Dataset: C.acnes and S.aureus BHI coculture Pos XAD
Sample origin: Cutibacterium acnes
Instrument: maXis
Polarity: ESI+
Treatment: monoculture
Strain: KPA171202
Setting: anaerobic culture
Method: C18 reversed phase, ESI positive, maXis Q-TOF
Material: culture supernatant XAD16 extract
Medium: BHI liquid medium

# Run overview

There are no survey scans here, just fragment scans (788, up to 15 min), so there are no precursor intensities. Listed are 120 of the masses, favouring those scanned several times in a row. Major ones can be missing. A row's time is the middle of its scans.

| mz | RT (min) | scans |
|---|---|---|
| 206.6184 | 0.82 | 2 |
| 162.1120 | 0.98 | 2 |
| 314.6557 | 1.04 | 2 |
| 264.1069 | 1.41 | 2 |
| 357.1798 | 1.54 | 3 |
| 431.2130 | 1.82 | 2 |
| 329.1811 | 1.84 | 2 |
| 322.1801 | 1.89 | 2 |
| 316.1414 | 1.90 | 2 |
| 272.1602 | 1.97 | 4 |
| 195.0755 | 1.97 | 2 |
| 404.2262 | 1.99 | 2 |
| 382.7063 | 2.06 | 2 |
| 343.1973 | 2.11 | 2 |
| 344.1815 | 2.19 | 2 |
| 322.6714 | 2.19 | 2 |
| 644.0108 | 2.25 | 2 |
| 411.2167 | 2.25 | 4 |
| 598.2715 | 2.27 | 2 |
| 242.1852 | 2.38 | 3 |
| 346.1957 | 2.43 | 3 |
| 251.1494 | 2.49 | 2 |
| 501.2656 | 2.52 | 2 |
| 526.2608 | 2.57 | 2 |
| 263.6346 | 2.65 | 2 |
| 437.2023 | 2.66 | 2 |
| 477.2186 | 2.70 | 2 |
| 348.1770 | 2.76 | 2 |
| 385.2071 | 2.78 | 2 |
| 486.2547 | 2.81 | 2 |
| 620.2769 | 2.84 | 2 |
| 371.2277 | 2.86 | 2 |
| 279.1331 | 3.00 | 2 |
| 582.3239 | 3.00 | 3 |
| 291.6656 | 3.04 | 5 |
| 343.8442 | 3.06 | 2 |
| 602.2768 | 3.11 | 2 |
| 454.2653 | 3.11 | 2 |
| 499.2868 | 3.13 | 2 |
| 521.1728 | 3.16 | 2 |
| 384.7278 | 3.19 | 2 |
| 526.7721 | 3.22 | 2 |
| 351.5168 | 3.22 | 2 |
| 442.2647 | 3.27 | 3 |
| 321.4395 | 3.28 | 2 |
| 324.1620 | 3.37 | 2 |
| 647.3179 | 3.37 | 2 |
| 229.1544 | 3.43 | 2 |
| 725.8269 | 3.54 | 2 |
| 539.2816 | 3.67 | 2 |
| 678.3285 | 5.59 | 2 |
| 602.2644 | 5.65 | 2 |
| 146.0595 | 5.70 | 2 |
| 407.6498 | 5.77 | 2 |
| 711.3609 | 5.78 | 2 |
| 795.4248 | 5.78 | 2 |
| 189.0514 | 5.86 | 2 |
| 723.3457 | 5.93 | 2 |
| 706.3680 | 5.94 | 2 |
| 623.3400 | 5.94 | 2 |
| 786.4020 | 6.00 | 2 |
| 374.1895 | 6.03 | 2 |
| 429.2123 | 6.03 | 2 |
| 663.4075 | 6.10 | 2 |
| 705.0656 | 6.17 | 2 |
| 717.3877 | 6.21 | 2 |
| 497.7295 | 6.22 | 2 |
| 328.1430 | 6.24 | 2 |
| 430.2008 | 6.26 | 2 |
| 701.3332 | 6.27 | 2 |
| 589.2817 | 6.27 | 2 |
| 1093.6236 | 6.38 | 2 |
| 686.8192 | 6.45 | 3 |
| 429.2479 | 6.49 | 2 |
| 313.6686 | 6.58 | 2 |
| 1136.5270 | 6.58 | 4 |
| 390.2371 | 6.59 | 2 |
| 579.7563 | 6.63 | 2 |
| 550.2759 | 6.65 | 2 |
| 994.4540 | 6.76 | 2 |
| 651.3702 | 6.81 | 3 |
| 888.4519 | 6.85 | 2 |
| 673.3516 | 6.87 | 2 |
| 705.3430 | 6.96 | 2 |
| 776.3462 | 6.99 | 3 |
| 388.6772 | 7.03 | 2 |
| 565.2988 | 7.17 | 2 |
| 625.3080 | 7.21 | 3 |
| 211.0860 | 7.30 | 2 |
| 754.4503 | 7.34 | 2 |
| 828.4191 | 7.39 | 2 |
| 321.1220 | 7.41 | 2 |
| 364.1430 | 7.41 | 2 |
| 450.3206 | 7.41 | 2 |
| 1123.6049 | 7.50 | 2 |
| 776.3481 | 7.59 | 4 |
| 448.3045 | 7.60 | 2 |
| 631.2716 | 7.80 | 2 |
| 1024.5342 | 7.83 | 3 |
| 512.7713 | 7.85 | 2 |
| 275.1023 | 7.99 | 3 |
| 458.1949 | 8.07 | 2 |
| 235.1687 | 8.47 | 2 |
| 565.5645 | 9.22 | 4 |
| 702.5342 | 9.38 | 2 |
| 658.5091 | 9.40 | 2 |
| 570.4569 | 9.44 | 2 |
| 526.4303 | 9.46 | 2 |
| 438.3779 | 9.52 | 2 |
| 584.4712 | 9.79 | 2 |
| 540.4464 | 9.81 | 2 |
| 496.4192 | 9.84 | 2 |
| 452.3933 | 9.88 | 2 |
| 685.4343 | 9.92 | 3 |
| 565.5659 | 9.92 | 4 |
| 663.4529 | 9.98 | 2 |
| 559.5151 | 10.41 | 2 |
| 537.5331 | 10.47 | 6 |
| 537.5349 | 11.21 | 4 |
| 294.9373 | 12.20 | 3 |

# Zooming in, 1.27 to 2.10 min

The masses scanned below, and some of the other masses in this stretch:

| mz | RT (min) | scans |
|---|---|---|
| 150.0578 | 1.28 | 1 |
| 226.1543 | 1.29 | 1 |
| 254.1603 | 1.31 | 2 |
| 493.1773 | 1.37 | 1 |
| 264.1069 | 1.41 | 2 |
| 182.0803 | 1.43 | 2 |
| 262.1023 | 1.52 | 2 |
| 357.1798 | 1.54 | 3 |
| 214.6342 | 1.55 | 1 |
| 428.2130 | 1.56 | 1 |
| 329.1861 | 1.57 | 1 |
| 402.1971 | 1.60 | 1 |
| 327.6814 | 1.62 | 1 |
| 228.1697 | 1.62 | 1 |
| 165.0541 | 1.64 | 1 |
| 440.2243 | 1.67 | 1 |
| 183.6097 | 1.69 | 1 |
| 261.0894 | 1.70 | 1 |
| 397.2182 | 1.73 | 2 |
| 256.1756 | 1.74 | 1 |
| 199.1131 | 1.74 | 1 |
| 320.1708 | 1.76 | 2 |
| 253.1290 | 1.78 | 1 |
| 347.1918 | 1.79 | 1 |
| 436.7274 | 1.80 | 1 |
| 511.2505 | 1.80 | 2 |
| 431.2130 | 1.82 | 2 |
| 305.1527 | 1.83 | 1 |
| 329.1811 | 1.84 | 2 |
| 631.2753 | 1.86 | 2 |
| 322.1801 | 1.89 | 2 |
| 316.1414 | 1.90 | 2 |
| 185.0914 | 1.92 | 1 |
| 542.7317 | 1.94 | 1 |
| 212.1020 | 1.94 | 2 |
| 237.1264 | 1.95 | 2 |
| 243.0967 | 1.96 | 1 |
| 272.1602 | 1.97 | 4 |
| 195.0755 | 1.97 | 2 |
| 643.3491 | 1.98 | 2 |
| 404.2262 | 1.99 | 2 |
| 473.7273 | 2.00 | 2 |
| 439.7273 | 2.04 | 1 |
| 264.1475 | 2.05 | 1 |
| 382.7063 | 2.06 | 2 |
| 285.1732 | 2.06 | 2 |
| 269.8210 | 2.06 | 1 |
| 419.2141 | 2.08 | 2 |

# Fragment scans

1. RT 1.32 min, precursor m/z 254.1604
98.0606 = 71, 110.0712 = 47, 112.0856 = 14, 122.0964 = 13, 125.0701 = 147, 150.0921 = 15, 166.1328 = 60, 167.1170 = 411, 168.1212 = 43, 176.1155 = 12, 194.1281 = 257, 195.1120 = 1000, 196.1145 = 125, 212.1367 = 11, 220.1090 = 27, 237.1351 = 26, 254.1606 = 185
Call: Tentatively Verpacamide A, NC(N)=NCCCC1NC(=O)C2CCCN2C1=O or a related isomer (C11H19N5O2, [M+H]+). Class: Carboxylic acids and derivatives.
Peak assignments:
  98.0606 = C5H8NO+
  110.0712 = C5H8N3+
  125.0701 = C6H9N2O+
  166.1328 = C9H16N3+ loss of C2H4N2O2
  167.1170 = C9H15N2O+ loss of C2H5N3O
  194.1281 = C10H16N3O+ loss of CH4N2O
  195.1120 = C10H15N2O2+ loss of CH5N3
  254.1606 = C11H20N5O2+ (precursor)

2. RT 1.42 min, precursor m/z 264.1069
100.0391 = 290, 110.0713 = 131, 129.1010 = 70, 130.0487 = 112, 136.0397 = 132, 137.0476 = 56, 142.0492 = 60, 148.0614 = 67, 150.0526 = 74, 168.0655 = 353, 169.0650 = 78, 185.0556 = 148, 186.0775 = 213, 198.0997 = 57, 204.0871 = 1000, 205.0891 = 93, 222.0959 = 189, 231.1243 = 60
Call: Ion C10H18NO7+, likely [M+H]+ of C10H17NO7; structure open.
Peak assignments:
  100.0391 = C4H6NO2+
  130.0487 = C5H8NO3+
  136.0397 = C7H6NO2+
  142.0492 = C6H8NO3+
  168.0655 = C8H10NO3+
  204.0871 = C8H14NO5+ loss of C2H4O2
  222.0959 = C8H16NO6+ loss of C2H2O

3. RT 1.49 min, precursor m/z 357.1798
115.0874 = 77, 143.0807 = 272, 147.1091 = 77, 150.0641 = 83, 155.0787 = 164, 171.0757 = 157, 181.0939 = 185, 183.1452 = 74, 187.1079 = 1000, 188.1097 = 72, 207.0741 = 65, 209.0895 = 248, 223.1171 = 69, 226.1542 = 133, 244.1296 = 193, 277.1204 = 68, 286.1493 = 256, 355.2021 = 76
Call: Tentative composition C20H25N2O4+.
Peak assignments:
  143.0807 = C6H11N2O2+
  171.0757 = C7H11N2O3+
  187.1079 = C8H15N2O3+
  277.1204 = C19H17O2+

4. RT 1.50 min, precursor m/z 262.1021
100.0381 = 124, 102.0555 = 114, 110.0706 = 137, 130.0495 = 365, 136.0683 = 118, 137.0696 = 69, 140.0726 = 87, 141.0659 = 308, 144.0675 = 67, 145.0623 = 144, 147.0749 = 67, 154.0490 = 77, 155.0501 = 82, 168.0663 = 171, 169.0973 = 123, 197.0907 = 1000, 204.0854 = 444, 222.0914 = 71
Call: Ion C9H16N3O6+, likely [M+H]+ of C9H15N3O6; structure open.
Peak assignments:
  100.0381 = C4H6NO2+
  102.0555 = C4H8NO2+
  110.0706 = C5H8N3+
  130.0495 = C5H8NO3+
  137.0696 = C7H9N2O+
  141.0659 = C6H9N2O2+
  145.0623 = C8H7N3+•
  147.0749 = C5H11N2O3+
  154.0490 = C7H8NO3+
  169.0973 = C8H13N2O2+ loss of CH3NO4
  204.0854 = C8H14NO5+ loss of CH2N2O
Ranked candidates for C9H15N3O6 [M+H]+:
  aspartylglutamine, NC(=O)CCC(NC(=O)C(N)CC(=O)O)C(=O)O (7%)
  gamma-Glutamylasparagine, NC(=O)CC(NC(=O)CCC(N)C(=O)O)C(=O)O (5%)
  not listed (88%)

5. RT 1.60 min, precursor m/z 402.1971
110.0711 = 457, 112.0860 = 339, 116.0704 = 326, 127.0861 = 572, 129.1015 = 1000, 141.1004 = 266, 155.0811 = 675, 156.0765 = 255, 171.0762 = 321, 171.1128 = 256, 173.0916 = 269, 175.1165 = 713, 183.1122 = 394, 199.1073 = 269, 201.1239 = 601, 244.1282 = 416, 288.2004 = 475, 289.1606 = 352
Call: Low-mass fragments fit 116.0704 C5H10NO2+, 112.0860 C5H10N3+. No formula scored well. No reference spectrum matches.

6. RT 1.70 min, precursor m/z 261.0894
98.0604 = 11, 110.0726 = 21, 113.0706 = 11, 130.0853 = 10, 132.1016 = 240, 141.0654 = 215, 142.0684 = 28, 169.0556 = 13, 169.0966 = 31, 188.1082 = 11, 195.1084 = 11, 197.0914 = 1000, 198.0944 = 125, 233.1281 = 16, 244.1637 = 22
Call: Ion C10H17N2O4S+, likely [M+H]+ of C10H16N2O4S; structure open.
Peak assignments:
  132.1016 = C6H14NO2+
  141.0654 = C6H9N2O2+
  197.0914 = C9H13N2O3+ loss of CH4OS

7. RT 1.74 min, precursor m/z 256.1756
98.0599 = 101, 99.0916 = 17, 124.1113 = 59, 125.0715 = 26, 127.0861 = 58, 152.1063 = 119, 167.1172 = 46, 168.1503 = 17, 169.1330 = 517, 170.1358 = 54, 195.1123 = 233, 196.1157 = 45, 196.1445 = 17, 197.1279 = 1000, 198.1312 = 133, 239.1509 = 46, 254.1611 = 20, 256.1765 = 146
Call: Ion C11H22N5O2+, likely [M+H]+ of C11H21N5O2; structure open.
Peak assignments:
  98.0599 = C5H8NO+
  124.1113 = C8H14N+
  127.0861 = C6H11N2O+
  152.1063 = C9H14NO+
  167.1172 = C9H15N2O+ loss of C2H7N3O
  169.1330 = C9H17N2O+ loss of C2H5N3O
  195.1123 = C10H15N2O2+ loss of CH7N3
  197.1279 = C10H17N2O2+ loss of CH5N3
  239.1509 = C11H19N4O2+ loss of NH3
  256.1765 = C11H22N5O2+ (precursor)
Ranked candidates for C11H21N5O2 [M+H]+:
  CC(C)C1NC(=O)C(CCCNC(=N)N)NC1=O (in silico) (17%)
  not listed (83%)

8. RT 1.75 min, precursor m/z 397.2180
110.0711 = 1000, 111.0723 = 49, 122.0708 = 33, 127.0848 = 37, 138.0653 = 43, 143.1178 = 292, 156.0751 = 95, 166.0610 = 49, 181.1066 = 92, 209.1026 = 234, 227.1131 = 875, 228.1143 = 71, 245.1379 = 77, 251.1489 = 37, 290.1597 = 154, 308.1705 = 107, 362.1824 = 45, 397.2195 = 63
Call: Ion C17H29N6O5+, likely [M+H]+ of C17H28N6O5; structure open. Class: Polypeptides.
Peak assignments:
  110.0711 = C5H8N3+
  138.0653 = C6H8N3O+
  143.1178 = C7H15N2O+
  166.0610 = C7H8N3O2+
  209.1026 = C9H13N4O2+
  227.1131 = C9H15N4O3+
  290.1597 = C14H20N5O2+
  308.1705 = C14H22N5O3+ loss of C3H7NO2
  362.1824 = C17H24N5O4+ loss of H2O + NH3
  397.2195 = C17H29N6O5+ (precursor)
Ranked candidates for C17H28N6O5 [M+H]+:
  CC(C)CC(NC(=O)CN)C(=O)NC(Cc1cnc[nH]1)C(=O)NC(C)C(=O)O (in silico) (12%)
  CCC(C)C(NC(=O)CN)C(=O)NC(Cc1cnc[nH]1)C(=O)NC(C)C(=O)O (in silico) (10%)
  not listed (78%)

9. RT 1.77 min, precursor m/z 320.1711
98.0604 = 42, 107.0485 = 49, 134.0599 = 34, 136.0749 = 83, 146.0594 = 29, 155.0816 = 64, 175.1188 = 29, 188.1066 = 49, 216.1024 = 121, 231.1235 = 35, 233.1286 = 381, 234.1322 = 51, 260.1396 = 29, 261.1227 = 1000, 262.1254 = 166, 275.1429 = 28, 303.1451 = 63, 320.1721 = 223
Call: Tentatively N=C(N)NCCCC1NC(=O)C(Cc2ccc(O)cc2)NC1=O or a related isomer (C15H21N5O3, [M+H]+).
Peak assignments:
  98.0604 = C5H8NO+
  107.0485 = C7H7O+
  136.0749 = C8H10NO+
  155.0816 = C7H11N2O2+
  188.1066 = C12H14NO+
  216.1024 = C13H14NO2+
  233.1286 = C13H17N2O2+ loss of C2H5N3O
  261.1227 = C14H17N2O3+ loss of CH5N3
  303.1451 = C15H19N4O3+ loss of NH3
  320.1721 = C15H22N5O3+ (precursor)

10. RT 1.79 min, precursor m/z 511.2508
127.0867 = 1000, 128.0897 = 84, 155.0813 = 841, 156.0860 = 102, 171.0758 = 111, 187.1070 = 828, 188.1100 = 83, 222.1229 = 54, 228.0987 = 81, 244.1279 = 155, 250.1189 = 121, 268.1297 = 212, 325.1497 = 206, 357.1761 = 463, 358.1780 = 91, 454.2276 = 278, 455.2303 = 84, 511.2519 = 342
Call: Tentatively CC(NC(=O)C1CCCN1C(=O)CNC(=O)C1CC(O)CN1C(=O)C1CCCN1C(=O)CN)C(=O)O or a related isomer (C22H34N6O8, [M+H]+).
Peak assignments:
  127.0867 = C6H11N2O+
  155.0813 = C7H11N2O2+
  171.0758 = C7H11N2O3+
  187.1070 = C8H15N2O3+
  222.1229 = C11H16N3O2+
  244.1279 = C10H18N3O4+
  325.1497 = C14H21N4O5+
  357.1761 = C15H25N4O6+
  454.2276 = C20H32N5O7+ loss of C2H3NO
  511.2519 = C22H35N6O8+ (precursor)

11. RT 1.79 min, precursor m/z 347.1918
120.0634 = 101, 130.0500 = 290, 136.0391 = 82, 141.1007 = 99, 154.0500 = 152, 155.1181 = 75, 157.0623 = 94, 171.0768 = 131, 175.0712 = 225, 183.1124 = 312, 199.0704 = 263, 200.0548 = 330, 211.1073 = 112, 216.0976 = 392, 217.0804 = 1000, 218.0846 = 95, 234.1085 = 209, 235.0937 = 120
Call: Ion C14H27N4O6+, likely [M+H]+ of C14H26N4O6; structure open. Class: Polypeptides.
Peak assignments:
  130.0500 = C5H8NO3+
  136.0391 = C7H6NO2+
  141.1007 = C7H13N2O+
  154.0500 = C7H8NO3+
  155.1181 = C8H15N2O+
  171.0768 = C7H11N2O3+
  175.0712 = C6H11N2O4+
  183.1124 = C9H15N2O2+
  199.0704 = C8H11N2O4+
  200.0548 = C8H10NO5+
  211.1073 = C10H15N2O3+
  216.0976 = C8H14N3O4+
  217.0804 = C8H13N2O5+
  234.1085 = C8H16N3O5+
  235.0937 = C11H13N3O3+•
Ranked candidates for C14H26N4O6 [M+H]+:
  Ile-Asn-Thr, CCC(C)C(N)C(=O)NC(CC(N)=O)C(=O)NC(C(=O)O)C(C)O (10%)
  Leu-Asn-Thr, CC(C)CC(N)C(=O)NC(CC(N)=O)C(=O)NC(C(=O)O)C(C)O (8%)
  not listed (82%)

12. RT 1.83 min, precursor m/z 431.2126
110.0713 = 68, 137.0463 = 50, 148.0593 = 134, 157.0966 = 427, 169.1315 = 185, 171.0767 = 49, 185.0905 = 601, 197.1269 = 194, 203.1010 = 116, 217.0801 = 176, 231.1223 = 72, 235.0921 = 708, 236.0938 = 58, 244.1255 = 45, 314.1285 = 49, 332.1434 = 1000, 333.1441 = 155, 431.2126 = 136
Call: Ion C18H31N4O8+, likely [M+H]+ of C18H30N4O8; structure open. Class: Polypeptides.
Peak assignments:
  110.0713 = C5H8N3+
  148.0593 = C5H10NO4+
  157.0966 = C7H13N2O2+
  171.0767 = C7H11N2O3+
  185.0905 = C8H13N2O3+
  197.1269 = C10H17N2O2+
  203.1010 = C8H15N2O4+
  217.0801 = C8H13N2O5+
  235.0921 = C8H15N2O6+
  332.1434 = C13H22N3O7+ loss of C5H9NO
  431.2126 = C18H31N4O8+ (precursor)
Ranked candidates for C18H30N4O8 [M+H]+:
  CC(C)C(N)C(=O)N1CCCC1C(=O)NC(CO)C(=O)NC(CCC(=O)O)C(=O)O (in silico) (19%)
  not listed (81%)

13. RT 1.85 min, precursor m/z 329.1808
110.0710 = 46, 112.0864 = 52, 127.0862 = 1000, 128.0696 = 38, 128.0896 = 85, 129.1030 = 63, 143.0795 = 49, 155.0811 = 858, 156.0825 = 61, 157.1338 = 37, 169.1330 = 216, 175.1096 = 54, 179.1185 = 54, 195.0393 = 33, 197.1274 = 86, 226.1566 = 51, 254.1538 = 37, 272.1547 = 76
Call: Ion C14H25N4O5+, likely [M+H]+ of C14H24N4O5; structure open.
Peak assignments:
  110.0710 = C5H8N3+
  112.0864 = C5H10N3+
  127.0862 = C6H11N2O+
  155.0811 = C7H11N2O2+
  169.1330 = C9H17N2O+
  179.1185 = C10H15N2O+
  197.1274 = C10H17N2O2+
Ranked candidates for C14H24N4O5 [M+H]+:
  CC(C)C(NC(=O)C1CCCN1C(=O)CN)C(=O)NCC(=O)O (in silico) (17%)
  not listed (83%)

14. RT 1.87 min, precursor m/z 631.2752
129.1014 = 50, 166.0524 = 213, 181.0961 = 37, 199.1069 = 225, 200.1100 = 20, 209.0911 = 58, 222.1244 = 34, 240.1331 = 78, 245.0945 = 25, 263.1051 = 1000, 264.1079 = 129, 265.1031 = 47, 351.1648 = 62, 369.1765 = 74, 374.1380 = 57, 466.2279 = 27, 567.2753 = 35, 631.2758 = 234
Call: Ion C26H43N6O10S+, likely [M+H]+ of C26H42N6O10S; structure open. Class: Polypeptides.
Peak assignments:
  129.1014 = C6H13N2O+
  166.0524 = C5H12NO3S+
  199.1069 = C9H15N2O3+
  209.0911 = C10H13N2O3+
  240.1331 = C11H18N3O3+
  631.2758 = C26H43N6O10S+ (precursor)
Ranked candidates for C26H42N6O10S [M+H]+:
  CS(=O)CCC(NC(=O)C1CCCN1C(=O)C(CCC(=O)O)NC(=O)C(CCCCN)NC(=O)C1CCC(=O)N1)C(=O)O (in silico) (23%)
  not listed (77%)

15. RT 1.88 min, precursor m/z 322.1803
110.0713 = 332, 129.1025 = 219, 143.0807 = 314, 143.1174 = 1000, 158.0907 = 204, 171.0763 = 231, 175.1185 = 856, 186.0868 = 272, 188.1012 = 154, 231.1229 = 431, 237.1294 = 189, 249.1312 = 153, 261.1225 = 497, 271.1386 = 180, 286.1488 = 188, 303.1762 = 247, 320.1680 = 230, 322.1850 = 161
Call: Low-mass fragments fit 143.0807 C6H11N2O2+, 129.1025 C6H13N2O+. No formula scored well. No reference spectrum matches.

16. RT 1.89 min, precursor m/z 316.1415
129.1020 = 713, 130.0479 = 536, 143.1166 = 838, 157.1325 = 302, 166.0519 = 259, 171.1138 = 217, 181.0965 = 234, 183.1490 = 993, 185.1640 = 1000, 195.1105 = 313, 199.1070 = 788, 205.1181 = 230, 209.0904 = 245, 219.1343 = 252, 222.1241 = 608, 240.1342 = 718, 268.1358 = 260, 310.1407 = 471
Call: Formula candidates: C13H23N3O4P+ 0.12. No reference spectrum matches.

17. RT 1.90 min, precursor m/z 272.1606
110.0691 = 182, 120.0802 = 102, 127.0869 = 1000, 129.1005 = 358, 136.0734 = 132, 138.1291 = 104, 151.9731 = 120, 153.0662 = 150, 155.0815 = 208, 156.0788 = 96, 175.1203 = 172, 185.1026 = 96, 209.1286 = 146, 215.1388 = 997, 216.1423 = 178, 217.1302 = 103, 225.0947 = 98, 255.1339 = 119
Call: Ion C12H22N3O4+, likely [M+H]+ of C12H21N3O4; structure open. This scan alone may not settle the call.
Peak assignments:
  120.0802 = C8H10N+
  127.0869 = C6H11N2O+
  153.0662 = C7H9N2O2+
  155.0815 = C7H11N2O2+
  209.1286 = C11H17N2O2+ loss of CH5NO2
  215.1388 = C10H19N2O3+ loss of C2H3NO
  255.1339 = C12H19N2O4+ loss of NH3
Ranked candidates for C12H21N3O4 [M+H]+:
  Gly-Pro-Val, CC(C)C(NC(=O)C1CCCN1C(=O)CN)C(=O)O (17%)
  not listed (83%)

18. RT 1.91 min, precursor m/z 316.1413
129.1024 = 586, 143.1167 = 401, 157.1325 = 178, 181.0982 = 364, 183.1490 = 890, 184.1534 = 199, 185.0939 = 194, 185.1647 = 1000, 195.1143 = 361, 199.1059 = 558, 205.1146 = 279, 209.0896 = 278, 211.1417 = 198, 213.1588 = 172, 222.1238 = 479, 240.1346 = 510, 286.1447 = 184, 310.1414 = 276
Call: Low-mass fragments fit 129.1024 C6H13N2O+. Formula candidates: C13H23N3O4P+ 0.10. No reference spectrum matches.

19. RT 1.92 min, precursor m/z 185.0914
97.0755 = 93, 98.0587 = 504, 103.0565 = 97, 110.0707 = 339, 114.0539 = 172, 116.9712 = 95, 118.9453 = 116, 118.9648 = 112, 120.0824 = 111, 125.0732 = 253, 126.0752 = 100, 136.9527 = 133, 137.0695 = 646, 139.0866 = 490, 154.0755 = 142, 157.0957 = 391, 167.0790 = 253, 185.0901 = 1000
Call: Composition C8H13N2O3+; not identified further. This scan alone may not settle the call.

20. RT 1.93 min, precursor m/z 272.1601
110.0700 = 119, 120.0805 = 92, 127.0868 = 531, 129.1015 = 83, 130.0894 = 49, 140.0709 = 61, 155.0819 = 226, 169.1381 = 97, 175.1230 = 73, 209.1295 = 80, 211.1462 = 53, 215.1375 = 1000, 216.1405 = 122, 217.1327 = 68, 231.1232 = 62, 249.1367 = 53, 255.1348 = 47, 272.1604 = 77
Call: Tentatively Gly-Pro-Val, CC(C)C(NC(=O)C1CCCN1C(=O)CN)C(=O)O or a related isomer (C12H21N3O4, [M+H]+).
Peak assignments:
  110.0700 = C5H8N3+
  120.0805 = C8H10N+
  127.0868 = C6H11N2O+
  129.1015 = C6H13N2O+
  140.0709 = C7H10NO2+
  155.0819 = C7H11N2O2+
  175.1230 = C11H15N2+
  215.1375 = C10H19N2O3+ loss of C2H3NO
  255.1348 = C12H19N2O4+ loss of NH3
  272.1604 = C12H22N3O4+ (precursor)

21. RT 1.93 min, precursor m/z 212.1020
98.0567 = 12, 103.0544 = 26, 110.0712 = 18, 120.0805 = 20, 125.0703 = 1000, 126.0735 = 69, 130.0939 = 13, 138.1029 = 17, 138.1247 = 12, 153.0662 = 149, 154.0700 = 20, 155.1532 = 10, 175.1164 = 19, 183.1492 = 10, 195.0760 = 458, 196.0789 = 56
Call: Ion C9H14N3O3+, likely [M+H]+ of C9H13N3O3; structure open. Class: Carboxylic acids and derivatives.
Peak assignments:
  125.0703 = C6H9N2O+ loss of C3H5NO2
  153.0662 = C7H9N2O2+ loss of C2H5NO
  195.0760 = C9H11N2O3+ loss of NH3
Ranked candidates for C9H13N3O3 [M+H]+:
  NC(=O)CC1NC(=O)C2CCCN2C1=O (in silico) (6%)
  2-amino-3-(4,6-dimethyl-2-oxopyrimidin-1-yl)propanoic acid, Cc1cc(C)n(CC(N)C(=O)O)c(=O)n1 (4%)
  not listed (90%)

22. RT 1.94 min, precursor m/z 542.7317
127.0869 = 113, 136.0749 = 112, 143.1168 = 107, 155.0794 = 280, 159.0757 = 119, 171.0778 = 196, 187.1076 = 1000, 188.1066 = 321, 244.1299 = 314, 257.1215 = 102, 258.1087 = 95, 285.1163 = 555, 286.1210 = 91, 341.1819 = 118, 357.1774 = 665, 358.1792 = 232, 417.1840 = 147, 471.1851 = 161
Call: Low-mass fragments fit 159.0757 C6H11N2O3+, 127.0869 C6H11N2O+. No formula scored well. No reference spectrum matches.

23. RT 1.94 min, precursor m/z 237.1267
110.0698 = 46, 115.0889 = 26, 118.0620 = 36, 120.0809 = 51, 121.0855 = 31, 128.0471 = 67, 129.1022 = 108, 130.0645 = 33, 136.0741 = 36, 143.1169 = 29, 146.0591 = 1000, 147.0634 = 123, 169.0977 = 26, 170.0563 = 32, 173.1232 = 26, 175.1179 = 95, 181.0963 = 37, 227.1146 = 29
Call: Low-mass fragments fit 129.1022 C6H13N2O+. No formula scored well. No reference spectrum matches.

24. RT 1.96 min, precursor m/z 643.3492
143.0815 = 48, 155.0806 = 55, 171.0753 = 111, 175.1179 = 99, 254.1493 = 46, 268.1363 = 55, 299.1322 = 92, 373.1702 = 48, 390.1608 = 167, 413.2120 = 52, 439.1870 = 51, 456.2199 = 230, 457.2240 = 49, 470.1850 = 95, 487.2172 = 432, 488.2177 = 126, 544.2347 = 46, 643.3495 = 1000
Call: Tentative composition C26H47N10O9+.
Peak assignments:
  143.0815 = C6H11N2O2+
  155.0806 = C7H11N2O2+
  171.0753 = C7H11N2O3+
  175.1179 = C6H15N4O2+
  254.1493 = C12H20N3O3+
  390.1608 = C14H24N5O8+
  413.2120 = C17H29N6O6+
  470.1850 = C19H28N5O9+
  544.2347 = C19H32N10O9+•
  643.3495 = C26H47N10O9+ (precursor)

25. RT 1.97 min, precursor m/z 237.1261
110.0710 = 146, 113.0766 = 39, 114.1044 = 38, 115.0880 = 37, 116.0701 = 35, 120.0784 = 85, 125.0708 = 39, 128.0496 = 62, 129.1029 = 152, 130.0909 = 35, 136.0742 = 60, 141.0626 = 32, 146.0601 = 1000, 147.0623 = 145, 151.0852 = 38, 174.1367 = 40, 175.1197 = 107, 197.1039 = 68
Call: Low-mass fragments fit 129.1029 C6H13N2O+. No formula scored well. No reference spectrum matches.

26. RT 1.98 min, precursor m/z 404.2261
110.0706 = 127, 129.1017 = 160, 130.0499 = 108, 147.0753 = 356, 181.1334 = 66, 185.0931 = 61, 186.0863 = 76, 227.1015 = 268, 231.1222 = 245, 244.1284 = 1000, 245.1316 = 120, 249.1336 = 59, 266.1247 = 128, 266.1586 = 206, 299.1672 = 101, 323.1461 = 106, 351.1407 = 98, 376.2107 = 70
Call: Low-mass fragments fit 147.0753 C5H11N2O3+, 130.0499 C5H8NO3+. No formula scored well. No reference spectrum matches.

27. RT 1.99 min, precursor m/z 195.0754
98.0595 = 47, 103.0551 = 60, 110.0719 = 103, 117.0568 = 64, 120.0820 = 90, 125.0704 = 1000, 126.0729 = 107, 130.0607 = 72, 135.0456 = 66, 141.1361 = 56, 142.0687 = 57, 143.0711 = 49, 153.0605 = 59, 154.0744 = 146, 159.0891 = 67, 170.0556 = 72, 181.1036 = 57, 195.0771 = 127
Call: Appears at about the same time as scan 21, and together they fit one molecule, C9H13N3O3, as [M+H]+ there and [M+H-NH3]+ here. So this ion is probably C9H11N2O3+.
Peak assignments:
  98.0595 = C5H8NO+ loss of C4H3NO2
  125.0704 = C6H9N2O+ loss of C3H2O2
  195.0771 = C9H11N2O3+ (precursor)

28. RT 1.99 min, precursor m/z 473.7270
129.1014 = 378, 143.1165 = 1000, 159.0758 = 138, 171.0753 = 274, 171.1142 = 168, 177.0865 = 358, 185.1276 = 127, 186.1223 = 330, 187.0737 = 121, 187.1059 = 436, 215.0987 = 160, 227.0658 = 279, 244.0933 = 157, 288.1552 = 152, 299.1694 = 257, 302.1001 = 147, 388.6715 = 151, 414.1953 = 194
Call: Low-mass fragments fit 171.0753 C7H11N2O3+. No formula scored well. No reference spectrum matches.

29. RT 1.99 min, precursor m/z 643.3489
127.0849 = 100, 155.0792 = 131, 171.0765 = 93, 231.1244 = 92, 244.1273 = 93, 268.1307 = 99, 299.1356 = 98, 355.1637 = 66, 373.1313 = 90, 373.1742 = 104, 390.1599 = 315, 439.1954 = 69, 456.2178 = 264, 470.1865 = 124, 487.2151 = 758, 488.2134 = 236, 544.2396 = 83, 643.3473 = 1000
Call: Tentative composition C26H47N10O9+.
Peak assignments:
  171.0765 = C7H11N2O3+
  373.1313 = C10H17N10O6+
  373.1742 = C20H25N2O5+
  390.1599 = C14H24N5O8+
  470.1865 = C19H28N5O9+
  488.2134 = C23H30N5O7+
  643.3473 = C26H47N10O9+ (precursor)

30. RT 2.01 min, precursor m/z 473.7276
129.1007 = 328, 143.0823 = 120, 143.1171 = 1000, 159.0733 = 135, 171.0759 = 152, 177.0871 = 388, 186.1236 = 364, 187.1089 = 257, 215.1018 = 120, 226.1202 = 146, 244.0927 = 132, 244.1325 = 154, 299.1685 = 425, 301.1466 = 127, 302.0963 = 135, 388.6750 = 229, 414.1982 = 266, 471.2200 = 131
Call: No formula scored well. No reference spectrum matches.

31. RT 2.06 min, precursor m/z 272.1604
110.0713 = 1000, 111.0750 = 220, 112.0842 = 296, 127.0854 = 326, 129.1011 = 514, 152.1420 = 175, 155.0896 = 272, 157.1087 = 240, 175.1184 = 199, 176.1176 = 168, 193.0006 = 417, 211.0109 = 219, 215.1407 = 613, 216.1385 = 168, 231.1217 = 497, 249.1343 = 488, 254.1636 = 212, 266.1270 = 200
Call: Composition C12H22N3O4+; not identified further. This scan alone may not settle the call.

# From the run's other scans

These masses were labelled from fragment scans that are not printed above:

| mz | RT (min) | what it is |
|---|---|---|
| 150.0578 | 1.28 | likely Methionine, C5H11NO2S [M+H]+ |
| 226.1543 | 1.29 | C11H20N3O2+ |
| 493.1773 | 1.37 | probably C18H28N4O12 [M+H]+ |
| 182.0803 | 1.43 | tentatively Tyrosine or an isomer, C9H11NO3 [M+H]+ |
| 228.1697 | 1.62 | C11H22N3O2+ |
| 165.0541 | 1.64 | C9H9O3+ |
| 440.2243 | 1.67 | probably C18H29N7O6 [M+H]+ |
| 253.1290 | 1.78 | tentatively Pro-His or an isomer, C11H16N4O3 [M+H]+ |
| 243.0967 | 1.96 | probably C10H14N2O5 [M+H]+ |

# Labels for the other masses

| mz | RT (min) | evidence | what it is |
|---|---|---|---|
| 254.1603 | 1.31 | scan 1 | tentatively Verpacamide A or an isomer, C11H19N5O2 [M+H]+ |
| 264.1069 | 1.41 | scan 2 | probably C10H17NO7 [M+H]+ |
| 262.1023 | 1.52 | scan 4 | probably C9H15N3O6 [M+H]+ |
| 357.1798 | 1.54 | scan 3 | tentatively C20H25N2O4+ |
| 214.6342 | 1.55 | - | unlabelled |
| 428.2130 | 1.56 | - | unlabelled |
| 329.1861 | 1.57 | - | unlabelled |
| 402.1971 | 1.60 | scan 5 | unlabelled |
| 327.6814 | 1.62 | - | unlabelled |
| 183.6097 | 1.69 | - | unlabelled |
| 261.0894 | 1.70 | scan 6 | probably C10H16N2O4S [M+H]+ |
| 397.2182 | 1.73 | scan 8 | probably C17H28N6O5 [M+H]+ |
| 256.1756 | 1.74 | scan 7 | probably C11H21N5O2 [M+H]+ |
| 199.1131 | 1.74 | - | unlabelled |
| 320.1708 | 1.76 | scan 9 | tentatively N=C(N)NCCCC1NC(=O)C(Cc2ccc(O)cc2)NC1=O or an isomer, C15H21N5O3 [M+H]+ |
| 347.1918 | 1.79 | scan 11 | probably C14H26N4O6 [M+H]+ |
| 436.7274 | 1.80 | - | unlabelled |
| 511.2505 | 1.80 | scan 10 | tentatively CC(NC(=O)C1CCCN1C(=O)CNC(=O)C1CC(O)CN1C(=O)C1CCCN1C(=O)CN)C(=O)O or an isomer, C22H34N6O8 [M+H]+ |
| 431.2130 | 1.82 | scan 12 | probably C18H30N4O8 [M+H]+ |
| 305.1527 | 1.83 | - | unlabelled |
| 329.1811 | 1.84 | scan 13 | probably C14H24N4O5 [M+H]+ |
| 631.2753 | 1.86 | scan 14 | probably C26H42N6O10S [M+H]+ |
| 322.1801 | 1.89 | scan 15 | unlabelled |
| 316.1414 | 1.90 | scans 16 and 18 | unlabelled |
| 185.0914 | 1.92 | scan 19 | probably C8H13N2O3+ |
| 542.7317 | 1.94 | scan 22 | unlabelled |
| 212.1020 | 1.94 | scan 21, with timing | probably [M+NH4]+ of the molecule that gives 195.0755 (C9H10N2O3) |
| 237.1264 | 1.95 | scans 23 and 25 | unlabelled |
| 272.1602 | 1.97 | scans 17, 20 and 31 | tentatively Gly-Pro-Val or an isomer, C12H21N3O4 [M+H]+ |
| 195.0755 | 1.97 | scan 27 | probably C9H10N2O3 [M+H]+ |
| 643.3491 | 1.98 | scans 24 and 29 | tentatively C26H47N10O9+ |
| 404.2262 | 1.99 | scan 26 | unlabelled |
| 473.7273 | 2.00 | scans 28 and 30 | unlabelled |
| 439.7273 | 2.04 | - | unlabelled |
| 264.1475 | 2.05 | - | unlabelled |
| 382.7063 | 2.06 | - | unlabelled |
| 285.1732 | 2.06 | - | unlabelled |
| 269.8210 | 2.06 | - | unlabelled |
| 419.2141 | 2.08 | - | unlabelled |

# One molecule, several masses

- At 1.97 min, 2 masses probably come from one molecule, C9H10N2O3: 195.0755 [M+H]+ and 212.1020 [M+NH4]+.